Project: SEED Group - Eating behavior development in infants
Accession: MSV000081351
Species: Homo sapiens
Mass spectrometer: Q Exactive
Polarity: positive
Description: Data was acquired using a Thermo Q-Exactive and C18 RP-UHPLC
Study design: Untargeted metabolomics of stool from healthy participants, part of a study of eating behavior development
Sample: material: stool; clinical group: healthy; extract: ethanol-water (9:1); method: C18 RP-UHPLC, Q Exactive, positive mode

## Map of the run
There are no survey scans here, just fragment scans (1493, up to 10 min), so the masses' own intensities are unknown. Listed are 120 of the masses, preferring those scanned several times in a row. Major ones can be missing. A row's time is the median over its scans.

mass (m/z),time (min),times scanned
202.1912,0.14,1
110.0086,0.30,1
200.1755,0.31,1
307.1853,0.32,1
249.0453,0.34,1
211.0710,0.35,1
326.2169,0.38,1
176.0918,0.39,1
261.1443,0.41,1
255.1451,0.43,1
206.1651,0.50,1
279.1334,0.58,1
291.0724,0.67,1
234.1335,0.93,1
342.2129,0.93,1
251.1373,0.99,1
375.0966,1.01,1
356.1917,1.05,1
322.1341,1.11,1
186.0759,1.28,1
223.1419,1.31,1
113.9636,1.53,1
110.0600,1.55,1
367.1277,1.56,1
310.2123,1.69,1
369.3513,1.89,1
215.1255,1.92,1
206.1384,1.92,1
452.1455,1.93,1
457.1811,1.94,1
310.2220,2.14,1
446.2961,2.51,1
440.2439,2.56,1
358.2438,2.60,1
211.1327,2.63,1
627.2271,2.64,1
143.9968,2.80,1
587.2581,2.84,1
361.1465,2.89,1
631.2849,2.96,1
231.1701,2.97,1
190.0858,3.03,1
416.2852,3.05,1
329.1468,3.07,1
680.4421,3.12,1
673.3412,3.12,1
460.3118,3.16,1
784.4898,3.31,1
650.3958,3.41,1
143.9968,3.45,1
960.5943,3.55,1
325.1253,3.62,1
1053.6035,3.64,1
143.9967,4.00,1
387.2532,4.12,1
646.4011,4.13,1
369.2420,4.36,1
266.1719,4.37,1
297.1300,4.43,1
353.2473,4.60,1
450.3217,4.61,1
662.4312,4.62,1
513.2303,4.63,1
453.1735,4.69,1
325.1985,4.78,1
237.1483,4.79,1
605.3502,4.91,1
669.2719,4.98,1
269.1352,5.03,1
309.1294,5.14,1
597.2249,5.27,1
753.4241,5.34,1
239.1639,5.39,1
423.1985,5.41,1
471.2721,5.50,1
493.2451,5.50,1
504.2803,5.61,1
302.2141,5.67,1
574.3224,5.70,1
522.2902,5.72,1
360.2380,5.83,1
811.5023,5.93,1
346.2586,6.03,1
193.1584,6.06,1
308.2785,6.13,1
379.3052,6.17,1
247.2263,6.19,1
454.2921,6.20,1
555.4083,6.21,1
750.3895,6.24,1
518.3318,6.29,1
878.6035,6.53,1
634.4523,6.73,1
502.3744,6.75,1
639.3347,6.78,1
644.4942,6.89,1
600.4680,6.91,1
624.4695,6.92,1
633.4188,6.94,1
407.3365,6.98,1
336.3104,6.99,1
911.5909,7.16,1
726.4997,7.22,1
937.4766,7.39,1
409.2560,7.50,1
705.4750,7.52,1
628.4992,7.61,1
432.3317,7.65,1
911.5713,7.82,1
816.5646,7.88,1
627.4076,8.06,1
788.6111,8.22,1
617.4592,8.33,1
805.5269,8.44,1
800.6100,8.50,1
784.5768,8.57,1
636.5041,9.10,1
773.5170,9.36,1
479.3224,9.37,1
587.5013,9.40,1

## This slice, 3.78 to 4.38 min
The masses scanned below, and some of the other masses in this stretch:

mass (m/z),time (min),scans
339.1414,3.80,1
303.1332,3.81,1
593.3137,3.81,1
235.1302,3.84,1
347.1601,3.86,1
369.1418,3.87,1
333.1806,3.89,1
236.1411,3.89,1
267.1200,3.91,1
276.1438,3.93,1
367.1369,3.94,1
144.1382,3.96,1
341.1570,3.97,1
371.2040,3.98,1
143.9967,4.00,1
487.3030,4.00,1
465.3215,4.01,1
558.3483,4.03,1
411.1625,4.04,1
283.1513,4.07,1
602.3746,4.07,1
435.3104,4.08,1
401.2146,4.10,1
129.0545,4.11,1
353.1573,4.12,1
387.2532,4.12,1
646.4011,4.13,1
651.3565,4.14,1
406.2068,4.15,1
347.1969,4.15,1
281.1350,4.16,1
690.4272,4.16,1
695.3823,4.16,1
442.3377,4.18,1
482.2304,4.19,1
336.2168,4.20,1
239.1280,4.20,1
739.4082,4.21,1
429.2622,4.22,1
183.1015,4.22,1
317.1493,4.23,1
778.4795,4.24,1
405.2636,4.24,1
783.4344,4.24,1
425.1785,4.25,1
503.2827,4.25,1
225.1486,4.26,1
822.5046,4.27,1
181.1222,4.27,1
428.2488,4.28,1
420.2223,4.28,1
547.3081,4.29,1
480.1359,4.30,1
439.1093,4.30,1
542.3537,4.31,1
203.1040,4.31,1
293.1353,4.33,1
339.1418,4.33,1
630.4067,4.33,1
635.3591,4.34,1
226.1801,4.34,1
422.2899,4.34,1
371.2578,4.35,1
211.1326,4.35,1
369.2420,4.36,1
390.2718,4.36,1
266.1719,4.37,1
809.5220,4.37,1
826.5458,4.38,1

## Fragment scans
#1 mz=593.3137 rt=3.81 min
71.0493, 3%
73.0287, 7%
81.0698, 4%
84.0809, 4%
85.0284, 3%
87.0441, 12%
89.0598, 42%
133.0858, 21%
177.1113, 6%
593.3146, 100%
Likely formula C26H50O13 ([M+Na]+, ion C26H50NaO13+). Another ion of the same compound would help confirm this. Estimated probability 0.87.
Peak formulas, by exact mass:
  593.3146: C26H50NaO13+ precursor
  177.1113: C8H17O4+
  89.0598: C4H9O2+
  87.0441: C4H7O2+
  85.0284: C4H5O2+
  81.0698: C6H9+
  73.0287: C3H5O2+
  71.0493: C4H7O+

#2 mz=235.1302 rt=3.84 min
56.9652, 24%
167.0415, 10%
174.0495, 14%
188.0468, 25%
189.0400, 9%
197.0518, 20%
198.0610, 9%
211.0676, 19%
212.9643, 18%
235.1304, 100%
No confident formula. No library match.

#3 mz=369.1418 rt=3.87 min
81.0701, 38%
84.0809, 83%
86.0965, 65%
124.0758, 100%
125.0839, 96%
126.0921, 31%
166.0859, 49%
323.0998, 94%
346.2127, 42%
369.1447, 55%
Mass differences fit C2H6O to 323.0998. Fragments with one fitting formula: 124.0758 C7H10NO+, 86.0965 C5H12N+, 84.0809 C5H10N+, 81.0701 C6H9+. Possible markers: 86.0965 (leucine or isoleucine immonium), 84.0809 (lysine or pipecolate immonium). No confident formula. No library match.

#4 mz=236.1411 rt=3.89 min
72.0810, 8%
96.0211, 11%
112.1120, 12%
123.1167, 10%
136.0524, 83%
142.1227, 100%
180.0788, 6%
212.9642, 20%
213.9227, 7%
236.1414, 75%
Best ion formula, uncertain: C11H23ClNO2+. A better scan would help confirm this. Estimated probability 0.71.
Peak formulas, by exact mass:
  236.1414: C11H23ClNO2+ precursor
  180.0788: C7H15ClNO2+ (C4H8 lost)
  142.1227: C8H16NO+ (C3H7ClO lost)
  136.0524: C5H11ClNO+
  123.1167: C9H15+
  112.1120: C7H14N+
  96.0211: C2H7ClNO+
  72.0810: C4H10N+
Structure candidates for C11H22ClNO2 [M+H]+, most likely first:
  0.12 CC1(C)CC(O)CC(C)(C)N1OCCCl (in silico)
  0.88 other

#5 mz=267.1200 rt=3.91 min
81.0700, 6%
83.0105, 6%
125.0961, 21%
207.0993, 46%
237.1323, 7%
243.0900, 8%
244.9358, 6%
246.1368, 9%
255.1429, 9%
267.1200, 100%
Best ion formula, uncertain: C12H20NaO5+. A better scan would help confirm this. Estimated probability 0.81.
Peak formulas, by exact mass:
  267.1200: C12H20NaO5+ precursor
  207.0993: C10H16NaO3+ (C2H4O2 lost)
  125.0961: C8H13O+
  83.0105: C2H4NaO2+
  81.0700: C6H9+

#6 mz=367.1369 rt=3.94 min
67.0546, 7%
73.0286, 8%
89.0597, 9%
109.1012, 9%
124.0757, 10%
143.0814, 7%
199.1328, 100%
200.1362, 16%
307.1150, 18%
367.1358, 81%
Likely formula C16H24O8 ([M+Na]+, ion C16H24NaO8+). Estimated probability 0.74.
Peak formulas, by exact mass:
  367.1358: C16H24NaO8+ precursor
  307.1150: C14H20NaO6+ (C2H4O2 lost)
  199.1328: C11H19O3+
  109.1012: C8H13+
  89.0597: C4H9O2+
  73.0286: C3H5O2+
  67.0546: C5H7+

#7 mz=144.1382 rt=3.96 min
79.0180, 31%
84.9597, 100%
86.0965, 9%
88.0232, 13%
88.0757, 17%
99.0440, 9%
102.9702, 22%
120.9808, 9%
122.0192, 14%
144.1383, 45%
Likely formula C8H17NO ([M+H]+, ion C8H18NO+). Much of the strong signal is not assigned to this ion.

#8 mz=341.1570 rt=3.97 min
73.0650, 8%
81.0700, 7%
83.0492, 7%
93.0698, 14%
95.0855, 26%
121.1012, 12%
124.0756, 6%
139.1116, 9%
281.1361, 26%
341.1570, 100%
Mass differences fit C2H4O2 to 281.1361. Fragments with one fitting formula: 139.1116 C9H15O+, 124.0756 C7H10NO+, 121.1012 C9H13+, 95.0855 C7H11+, 93.0698 C7H9+, 83.0492 C5H7O+, 81.0700 C6H9+, 73.0650 C4H9O+. No confident formula. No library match.

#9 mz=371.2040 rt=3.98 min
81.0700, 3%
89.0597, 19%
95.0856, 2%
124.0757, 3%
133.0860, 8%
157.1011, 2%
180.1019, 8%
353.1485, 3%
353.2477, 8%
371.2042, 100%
Fragments with one fitting formula: 157.1011 C12H13+, 124.0757 C7H10NO+, 95.0856 C7H11+, 89.0597 C4H9O2+, 81.0700 C6H9+. Possible markers: 89.0597 (polyethylene glycol unit). No confident formula. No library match.

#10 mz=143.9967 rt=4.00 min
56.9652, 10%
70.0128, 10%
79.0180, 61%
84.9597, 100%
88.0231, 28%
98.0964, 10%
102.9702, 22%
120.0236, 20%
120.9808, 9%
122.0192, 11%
Likely inorganic or metal-containing ion. A better scan would help confirm this. Estimated probability 0.78.

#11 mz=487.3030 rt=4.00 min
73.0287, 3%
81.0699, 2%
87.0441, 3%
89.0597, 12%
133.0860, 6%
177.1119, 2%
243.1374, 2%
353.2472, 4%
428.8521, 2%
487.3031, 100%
Fragments with one fitting formula: 89.0597 C4H9O2+, 87.0441 C4H7O2+, 81.0699 C6H9+, 73.0287 C3H5O2+. Possible markers: 89.0597 (polyethylene glycol unit). No confident formula. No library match.

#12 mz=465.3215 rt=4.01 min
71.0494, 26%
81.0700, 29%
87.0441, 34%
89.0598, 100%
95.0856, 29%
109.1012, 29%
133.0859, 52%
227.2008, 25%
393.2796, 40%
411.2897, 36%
Best ion formula, uncertain: C27H45O6+. Estimated probability 0.87. Likely class: Steroids and steroid derivatives.
Peak formulas, by exact mass:
  411.2897: C27H39O3+ (3 H2O lost)
  393.2796: C27H37O2+
  227.2008: C14H27O2+
  109.1012: C8H13+
  95.0856: C7H11+
  87.0441: C4H7O2+
  81.0700: C6H9+
  71.0494: C4H7O+

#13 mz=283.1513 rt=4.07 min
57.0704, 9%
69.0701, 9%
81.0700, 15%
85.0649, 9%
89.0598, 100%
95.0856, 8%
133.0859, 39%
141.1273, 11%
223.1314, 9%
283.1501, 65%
Best ion formula, uncertain: C13H24NaO5+. Estimated probability 0.83.
Peak formulas, by exact mass:
  283.1501: C13H24NaO5+ precursor
  141.1273: C9H17O+
  95.0856: C7H11+
  89.0598: C4H9O2+
  85.0649: C5H9O+
  81.0700: C6H9+
  69.0701: C5H9+
  57.0704: C4H9+

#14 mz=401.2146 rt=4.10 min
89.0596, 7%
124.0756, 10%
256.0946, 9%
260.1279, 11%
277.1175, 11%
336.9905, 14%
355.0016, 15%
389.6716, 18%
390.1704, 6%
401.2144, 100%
Fragments with one fitting formula: 124.0756 C7H10NO+, 89.0596 C4H9O2+. Possible markers: 89.0596 (polyethylene glycol unit). No confident formula. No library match.

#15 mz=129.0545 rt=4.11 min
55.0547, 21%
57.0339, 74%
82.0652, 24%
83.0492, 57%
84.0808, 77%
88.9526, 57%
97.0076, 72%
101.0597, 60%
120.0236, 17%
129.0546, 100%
Mass differences fit CO to 101.0597, CH2O2 to 83.0492, C2H2O3 to 55.0547. Fragments with one fitting formula: 101.0597 C5H9O2+, 83.0492 C5H7O+, 57.0339 C3H5O+, 55.0547 C4H7+. No confident formula. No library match.

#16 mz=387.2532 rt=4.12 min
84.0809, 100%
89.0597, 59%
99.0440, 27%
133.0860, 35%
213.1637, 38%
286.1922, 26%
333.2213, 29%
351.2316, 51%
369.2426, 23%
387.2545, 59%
Mass differences fit H2O to 369.2426, 2 H2O to 351.2316, 3 H2O to 333.2213. Fragments with one fitting formula: 99.0440 C5H7O2+, 89.0597 C4H9O2+, 84.0809 C5H10N+. Possible markers: 89.0597 (polyethylene glycol unit), 84.0809 (lysine or pipecolate immonium). No confident formula. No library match.

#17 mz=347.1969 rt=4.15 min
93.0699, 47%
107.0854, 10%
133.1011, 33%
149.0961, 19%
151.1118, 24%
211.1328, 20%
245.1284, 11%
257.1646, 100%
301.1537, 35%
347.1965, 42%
Best ion formula, uncertain: C19H27N2O4+. A better scan would help confirm this. Estimated probability 0.76.
Peak formulas, by exact mass:
  347.1965: C19H27N2O4+ precursor
  301.1537: C17H21N2O3+ (C2H6O lost)
  257.1646: C16H21N2O+ (C3H6O3 lost)
  245.1284: C14H17N2O2+
  211.1328: C12H19O3+
  151.1118: C10H15O+
  149.0961: C10H13O+
  107.0854: C8H11+
  93.0699: C7H9+

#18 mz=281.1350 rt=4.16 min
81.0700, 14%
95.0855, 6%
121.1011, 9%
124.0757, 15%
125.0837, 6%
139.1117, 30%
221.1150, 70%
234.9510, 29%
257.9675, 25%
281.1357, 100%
Likely metal adduct ion. Estimated probability 0.56.

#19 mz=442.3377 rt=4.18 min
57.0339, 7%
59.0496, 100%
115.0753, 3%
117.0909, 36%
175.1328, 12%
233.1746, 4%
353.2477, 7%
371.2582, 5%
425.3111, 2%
Likely PPG (7), CC(O)COC(C)COC(C)COC(C)COC(C)COC(C)COC(C)CO (C21H44O8, [M+NH4]+). Estimated probability 0.86. Likely class: Organooxygen compounds.
Peak formulas, by exact mass:
  175.1328: C9H19O3+
  117.0909: C6H13O2+
  59.0496: C3H7O+
  57.0339: C3H5O+
Structure candidates for C21H44O8 [M+NH4]+, most likely first:
  0.86 PPG (7), CC(O)COC(C)COC(C)COC(C)COC(C)COC(C)COC(C)CO
  0.03 CC(O)COCC(C)OCC(C)OCC(C)OCC(C)OCC(C)OCC(C)O
  0.11 other

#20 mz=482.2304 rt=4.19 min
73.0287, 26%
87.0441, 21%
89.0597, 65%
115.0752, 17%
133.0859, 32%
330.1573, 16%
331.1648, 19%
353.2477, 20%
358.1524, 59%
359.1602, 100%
Best ion formula, uncertain: C26H32N3O6+. A better scan would help confirm this. Estimated probability 0.65.
Peak formulas, by exact mass:
  359.1602: C19H23N2O5+
  358.1524: C19H22N2O5+•
  331.1648: C18H23N2O4+
  330.1573: C18H22N2O4+•
  115.0752: C6H11O2+
  87.0441: C4H7O2+
  73.0287: C3H5O2+

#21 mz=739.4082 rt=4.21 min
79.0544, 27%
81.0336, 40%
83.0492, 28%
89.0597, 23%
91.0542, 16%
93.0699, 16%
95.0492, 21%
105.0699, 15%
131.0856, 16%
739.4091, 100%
Likely formula C33H64O16 ([M+Na]+, ion C33H64NaO16+). Another ion of the same compound would help confirm this. Estimated probability 0.86.
Peak formulas, by exact mass:
  739.4091: C33H64NaO16+ precursor
  131.0856: C10H11+
  105.0699: C8H9+
  95.0492: C6H7O+
  93.0699: C7H9+
  91.0542: C7H7+
  89.0597: C4H9O2+
  83.0492: C5H7O+
  81.0336: C5H5O+
  79.0544: C6H7+

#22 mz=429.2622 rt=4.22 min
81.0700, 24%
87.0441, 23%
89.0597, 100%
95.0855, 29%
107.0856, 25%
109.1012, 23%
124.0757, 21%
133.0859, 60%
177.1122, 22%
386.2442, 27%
Fragments with one fitting formula: 124.0757 C7H10NO+, 109.1012 C8H13+, 107.0856 C8H11+, 95.0855 C7H11+, 89.0597 C4H9O2+, 87.0441 C4H7O2+, 81.0700 C6H9+. Possible markers: 89.0597 (polyethylene glycol unit). No confident formula. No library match.

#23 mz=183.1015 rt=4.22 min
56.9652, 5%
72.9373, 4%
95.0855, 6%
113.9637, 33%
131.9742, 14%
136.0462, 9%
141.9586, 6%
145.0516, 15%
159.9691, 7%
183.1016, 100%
Likely formula C10H14O3 ([M+H]+, ion C10H15O3+).

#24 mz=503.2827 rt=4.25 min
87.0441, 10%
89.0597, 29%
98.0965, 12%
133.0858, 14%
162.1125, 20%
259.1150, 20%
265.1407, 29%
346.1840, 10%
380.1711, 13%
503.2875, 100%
Fragments with one fitting formula: 162.1125 C7H16NO3+, 98.0965 C6H12N+, 89.0597 C4H9O2+, 87.0441 C4H7O2+. Possible markers: 89.0597 (polyethylene glycol unit). No confident formula. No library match.

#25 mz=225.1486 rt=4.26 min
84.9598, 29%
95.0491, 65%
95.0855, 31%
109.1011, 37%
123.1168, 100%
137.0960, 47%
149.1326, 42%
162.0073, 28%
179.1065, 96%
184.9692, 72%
Mass differences fit C2H6O to 179.1065. Fragments with one fitting formula: 149.1326 C11H17+, 137.0960 C9H13O+, 123.1168 C9H15+, 109.1011 C8H13+, 95.0855 C7H11+, 95.0491 C6H7O+. No confident formula. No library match.

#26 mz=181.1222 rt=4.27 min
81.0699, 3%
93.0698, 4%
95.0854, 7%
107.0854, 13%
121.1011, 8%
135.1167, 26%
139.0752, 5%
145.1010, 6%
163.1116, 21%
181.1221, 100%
Neutral formula C11H16O2 ([M+H]+); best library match Dihydroactinidiolide, SMILES CC1(C)CCCC2(C)OC(=O)C=C12. Belongs to Organoheterocyclic compounds > Benzofurans.
Peak formulas, by exact mass:
  181.1221: C11H17O2+ precursor
  163.1116: C11H15O+ (H2O lost)
  145.1010: C11H13+ (2 H2O lost)
  139.0752: C8H11O2+ (C3H6 lost)
  135.1167: C10H15+ (CH2O2 lost)
  121.1011: C9H13+ (C2H4O2 lost)
  107.0854: C8H11+ (C3H6O2 lost)
  95.0854: C7H11+ (C4H6O2 lost)
  93.0698: C7H9+ (C4H8O2 lost)
  81.0699: C6H9+

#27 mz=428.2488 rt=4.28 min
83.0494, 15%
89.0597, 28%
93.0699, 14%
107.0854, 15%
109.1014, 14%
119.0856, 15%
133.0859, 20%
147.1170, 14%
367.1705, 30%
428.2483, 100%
Fragments with one fitting formula: 147.1170 C11H15+, 119.0856 C9H11+, 109.1014 C8H13+, 107.0854 C8H11+, 93.0699 C7H9+, 89.0597 C4H9O2+, 83.0494 C5H7O+. Possible markers: 89.0597 (polyethylene glycol unit). No confident formula. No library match.

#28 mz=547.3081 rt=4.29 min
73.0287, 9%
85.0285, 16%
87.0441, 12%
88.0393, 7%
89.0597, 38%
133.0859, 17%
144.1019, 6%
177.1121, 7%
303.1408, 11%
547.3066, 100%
Fragments with one fitting formula: 144.1019 C7H14NO2+, 89.0597 C4H9O2+, 88.0393 C3H6NO2+, 87.0441 C4H7O2+, 85.0285 C4H5O2+, 73.0287 C3H5O2+. Possible markers: 89.0597 (polyethylene glycol unit). No confident formula. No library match.

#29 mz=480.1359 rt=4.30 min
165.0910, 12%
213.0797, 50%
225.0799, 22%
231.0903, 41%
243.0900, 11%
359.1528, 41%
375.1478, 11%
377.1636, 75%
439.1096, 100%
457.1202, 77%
No confident formula. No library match.

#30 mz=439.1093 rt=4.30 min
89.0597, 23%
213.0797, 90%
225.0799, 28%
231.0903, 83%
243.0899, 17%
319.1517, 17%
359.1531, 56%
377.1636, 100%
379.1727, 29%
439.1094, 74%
Mass differences fit SO3 to 359.1531. Fragments with one fitting formula: 89.0597 C4H9O2+. Possible markers: 89.0597 (polyethylene glycol unit). No confident formula. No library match.

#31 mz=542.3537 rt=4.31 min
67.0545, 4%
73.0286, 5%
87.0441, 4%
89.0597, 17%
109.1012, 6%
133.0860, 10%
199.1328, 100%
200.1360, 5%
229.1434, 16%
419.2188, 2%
Likely formula C25H48O11 ([M+NH4]+, ion C25H52NO11+). Estimated probability 0.74.
Peak formulas, by exact mass:
  229.1434: C12H21O4+
  199.1328: C11H19O3+
  109.1012: C8H13+
  89.0597: C4H9O2+
  73.0286: C3H5O2+

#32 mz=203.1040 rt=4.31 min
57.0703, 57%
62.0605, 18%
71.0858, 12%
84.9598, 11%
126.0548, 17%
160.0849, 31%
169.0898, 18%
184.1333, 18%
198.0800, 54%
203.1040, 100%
Elutes with scan 26, and the two masses fit one molecule, C11H16O2, as [M+H]+ there and [M+Na]+ here. Going by this scan only: Fragments with one fitting formula: 126.0548 C6H8NO2+, 71.0858 C5H11+, 62.0605 C2H8NO+, 57.0703 C4H9+. No confident formula. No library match.

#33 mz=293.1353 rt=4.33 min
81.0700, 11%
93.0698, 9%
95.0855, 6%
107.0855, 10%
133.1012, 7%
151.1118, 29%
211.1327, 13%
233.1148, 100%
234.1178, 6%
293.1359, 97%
Best ion formula, uncertain: C14H22NaO5+. Estimated probability 0.69.
Peak formulas, by exact mass:
  293.1359: C14H22NaO5+ precursor
  233.1148: C12H18NaO3+ (C2H4O2 lost)
  211.1327: C12H19O3+ (C2H3NaO2 lost)
  151.1118: C10H15O+
  107.0855: C8H11+
  95.0855: C7H11+
  93.0698: C7H9+
  81.0700: C6H9+

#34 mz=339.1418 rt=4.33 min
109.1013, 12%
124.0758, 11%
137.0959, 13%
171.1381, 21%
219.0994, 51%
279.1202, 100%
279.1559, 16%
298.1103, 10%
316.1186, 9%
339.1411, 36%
Likely formula C15H24O7 ([M+Na]+, ion C15H24NaO7+). Estimated probability 0.83.
Peak formulas, by exact mass:
  339.1411: C15H24NaO7+ precursor
  279.1202: C13H20NaO5+ (C2H4O2 lost)
  219.0994: C11H16NaO3+
  171.1381: C10H19O2+
  137.0959: C9H13O+
  109.1013: C8H13+
Structure candidates for C15H24O7 [M+Na]+, most likely first:
  0.09 CC(=O)OC(C)C1OC(OC(C)=O)C(C)C(OC(C)=O)C1C
  0.06 CC(=O)OC(C)C1OC(OC(C)=O)C(OC(C)=O)C(C)C1C
  0.05 CC(=O)OC1OC(C(C)C)C(C)C(OC(C)=O)C1OC(C)=O
  0.80 other

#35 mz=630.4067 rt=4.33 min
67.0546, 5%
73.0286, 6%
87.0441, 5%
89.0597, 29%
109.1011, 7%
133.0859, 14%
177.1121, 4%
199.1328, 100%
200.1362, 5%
Best ion formula, uncertain: C29H60NO13+. Estimated probability 0.54.
Peak formulas, by exact mass:
  199.1328: C11H19O3+
  177.1121: C8H17O4+
  109.1011: C8H13+
  89.0597: C4H9O2+
  87.0441: C4H7O2+
  73.0286: C3H5O2+
  67.0546: C5H7+

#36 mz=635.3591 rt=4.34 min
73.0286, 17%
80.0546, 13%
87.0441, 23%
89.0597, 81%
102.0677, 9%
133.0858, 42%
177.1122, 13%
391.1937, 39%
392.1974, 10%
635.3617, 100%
Fragments with one fitting formula: 89.0597 C4H9O2+, 87.0441 C4H7O2+, 73.0286 C3H5O2+. Possible markers: 89.0597 (polyethylene glycol unit). No confident formula. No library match.

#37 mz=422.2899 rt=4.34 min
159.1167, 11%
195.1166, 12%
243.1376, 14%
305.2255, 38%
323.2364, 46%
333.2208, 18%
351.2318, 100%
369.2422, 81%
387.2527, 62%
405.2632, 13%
Tentatively 3a-7,12-diketo-cholanic-acid, CC(CCC(=O)O)C1CCC2C3C(=O)CC4CC(O)CCC4(C)C3CC(=O)C12C or a related isomer (C24H36O5, [M+NH4]+). Estimated probability 0.69. Likely class: Steroids and steroid derivatives.
Peak formulas, by exact mass:
  405.2632: C24H37O5+ (NH3 lost)
  387.2527: C24H35O4+ (H2O + NH3 lost)
  369.2422: C24H33O3+ (2 H2O + NH3 lost)
  351.2318: C24H31O2+
  333.2208: C24H29O+
  323.2364: C23H31O+
  305.2255: C23H29+
  195.1166: C15H15+
  159.1167: C12H15+
Structure candidates for C24H36O5 [M+NH4]+, most likely first:
  0.46 3a-7,12-diketo-cholanic-acid, CC(CCC(=O)O)C1CCC2C3C(=O)CC4CC(O)CCC4(C)C3CC(=O)C12C
  0.54 other

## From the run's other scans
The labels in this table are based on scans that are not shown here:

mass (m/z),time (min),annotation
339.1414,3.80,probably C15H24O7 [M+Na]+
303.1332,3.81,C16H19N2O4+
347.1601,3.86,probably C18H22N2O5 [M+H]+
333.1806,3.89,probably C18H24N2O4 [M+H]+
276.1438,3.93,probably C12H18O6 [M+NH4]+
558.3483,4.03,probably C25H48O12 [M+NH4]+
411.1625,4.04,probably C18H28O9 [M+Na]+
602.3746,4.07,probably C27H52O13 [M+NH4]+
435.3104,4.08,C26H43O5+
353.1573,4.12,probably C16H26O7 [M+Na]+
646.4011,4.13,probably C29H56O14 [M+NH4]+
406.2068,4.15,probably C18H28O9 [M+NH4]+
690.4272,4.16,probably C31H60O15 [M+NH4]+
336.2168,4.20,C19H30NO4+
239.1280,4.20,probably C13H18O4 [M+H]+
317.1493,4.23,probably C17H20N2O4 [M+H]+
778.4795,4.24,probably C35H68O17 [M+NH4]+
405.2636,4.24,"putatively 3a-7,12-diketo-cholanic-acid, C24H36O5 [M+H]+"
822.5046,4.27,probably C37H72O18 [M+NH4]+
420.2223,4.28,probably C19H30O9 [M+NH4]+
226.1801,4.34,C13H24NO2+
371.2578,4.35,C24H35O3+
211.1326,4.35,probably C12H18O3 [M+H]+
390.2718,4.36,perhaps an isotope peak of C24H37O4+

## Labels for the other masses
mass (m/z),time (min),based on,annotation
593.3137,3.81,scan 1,probably C26H50O13 [M+Na]+
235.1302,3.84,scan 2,unknown
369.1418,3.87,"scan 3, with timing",probably [M+Na]+ of the molecule that gives 347.1601 (C18H22N2O5)
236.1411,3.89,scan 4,tentatively C11H23ClNO2+
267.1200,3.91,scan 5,tentatively C12H20NaO5+
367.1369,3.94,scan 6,probably C16H24O8 [M+Na]+
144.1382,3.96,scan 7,probably C8H17NO [M+H]+ (the spectrum may be mixed)
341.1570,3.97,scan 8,unknown
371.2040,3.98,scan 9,unknown
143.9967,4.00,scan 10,probably an inorganic or metal-containing ion
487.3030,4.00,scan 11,unknown
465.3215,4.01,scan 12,tentatively C27H45O6+
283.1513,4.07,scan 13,tentatively C13H24NaO5+
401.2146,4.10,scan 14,unknown
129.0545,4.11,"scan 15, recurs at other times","unknown (perhaps background, or a peak's tail)"
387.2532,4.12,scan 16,unknown
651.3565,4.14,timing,probably [M+Na]+ of the molecule that gives 646.4011 (C29H56O14)
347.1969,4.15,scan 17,tentatively C19H27N2O4+
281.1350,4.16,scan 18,probably a metal adduct ion
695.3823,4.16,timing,probably [M+Na]+ of the molecule that gives 690.4272 (C31H60O15)
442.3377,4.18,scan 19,"likely PPG (7), C21H44O8 [M+NH4]+, usually a lab contaminant"
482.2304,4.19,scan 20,tentatively C26H32N3O6+
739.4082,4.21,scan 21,probably C33H64O16 [M+Na]+
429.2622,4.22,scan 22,unknown
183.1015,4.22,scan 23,probably C10H14O3 [M+H]+
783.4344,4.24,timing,probably [M+Na]+ of the molecule that gives 778.4795 (C35H68O17)
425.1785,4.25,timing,probably [M+Na]+ of the molecule that gives 420.2223 (C19H30O9)
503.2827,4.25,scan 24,unknown
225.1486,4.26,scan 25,unknown
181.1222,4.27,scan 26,"putatively Dihydroactinidiolide, C11H16O2 [M+H]+"
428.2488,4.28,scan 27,unknown
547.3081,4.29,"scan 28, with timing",probably [M+Na]+ of the molecule that gives 542.3537 (C25H48O11)
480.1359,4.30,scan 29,unknown
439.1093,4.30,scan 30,unknown
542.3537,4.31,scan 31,probably C25H48O11 [M+NH4]+
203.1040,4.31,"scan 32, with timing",probably [M+Na]+ of the molecule that gives 181.1222 (putatively Dihydroactinidiolide)
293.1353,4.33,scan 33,tentatively C14H22NaO5+
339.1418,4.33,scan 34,probably C15H24O7 [M+Na]+
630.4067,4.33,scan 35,tentatively C29H60NO13+
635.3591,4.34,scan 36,unknown
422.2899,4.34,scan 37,"tentatively 3a-7,12-diketo-cholanic-acid or an isomer, C24H36O5 [M+NH4]+"
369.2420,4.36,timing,"probably [M+H-2H2O]+ of the molecule that gives 422.2899 (tentatively 3a-7,12-diketo-cholanic-acid or an isomer)"
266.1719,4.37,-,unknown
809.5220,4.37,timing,"probably [2M+H]+ of the molecule that gives 422.2899 (tentatively 3a-7,12-diketo-cholanic-acid or an isomer)"
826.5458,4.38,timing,"probably [2M+NH4]+ of the molecule that gives 422.2899 (tentatively 3a-7,12-diketo-cholanic-acid or an isomer)"

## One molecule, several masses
- At 3.86 min, 2 masses probably come from one molecule, C18H22N2O5: 347.1601 [M+H]+ and 369.1418 [M+Na]+.
- At 4.13 min, 2 masses probably come from one molecule, C29H56O14: 646.4011 [M+NH4]+ and 651.3565 [M+Na]+.
- At 4.16 min, 2 masses probably come from one molecule, C31H60O15: 690.4272 [M+NH4]+ and 695.3823 [M+Na]+.
- At 4.24 min, 2 masses probably come from one molecule, C35H68O17: 778.4795 [M+NH4]+ and 783.4344 [M+Na]+.
- At 4.27 min, 2 masses probably come from one molecule, putatively Dihydroactinidiolide (C11H16O2): 181.1222 [M+H]+ and 203.1040 [M+Na]+.
- At 4.28 min, 2 masses probably come from one molecule, C19H30O9: 420.2223 [M+NH4]+ and 425.1785 [M+Na]+.
- At 4.31 min, 2 masses probably come from one molecule, C25H48O11: 542.3537 [M+NH4]+ and 547.3081 [M+Na]+.
- At 4.34 min, 4 masses probably come from one molecule, tentatively 3a-7,12-diketo-cholanic-acid or an isomer (C24H36O5): 422.2899 [M+NH4]+, 369.2420 [M+H-2H2O]+, 809.5220 [2M+H]+ and 826.5458 [2M+NH4]+.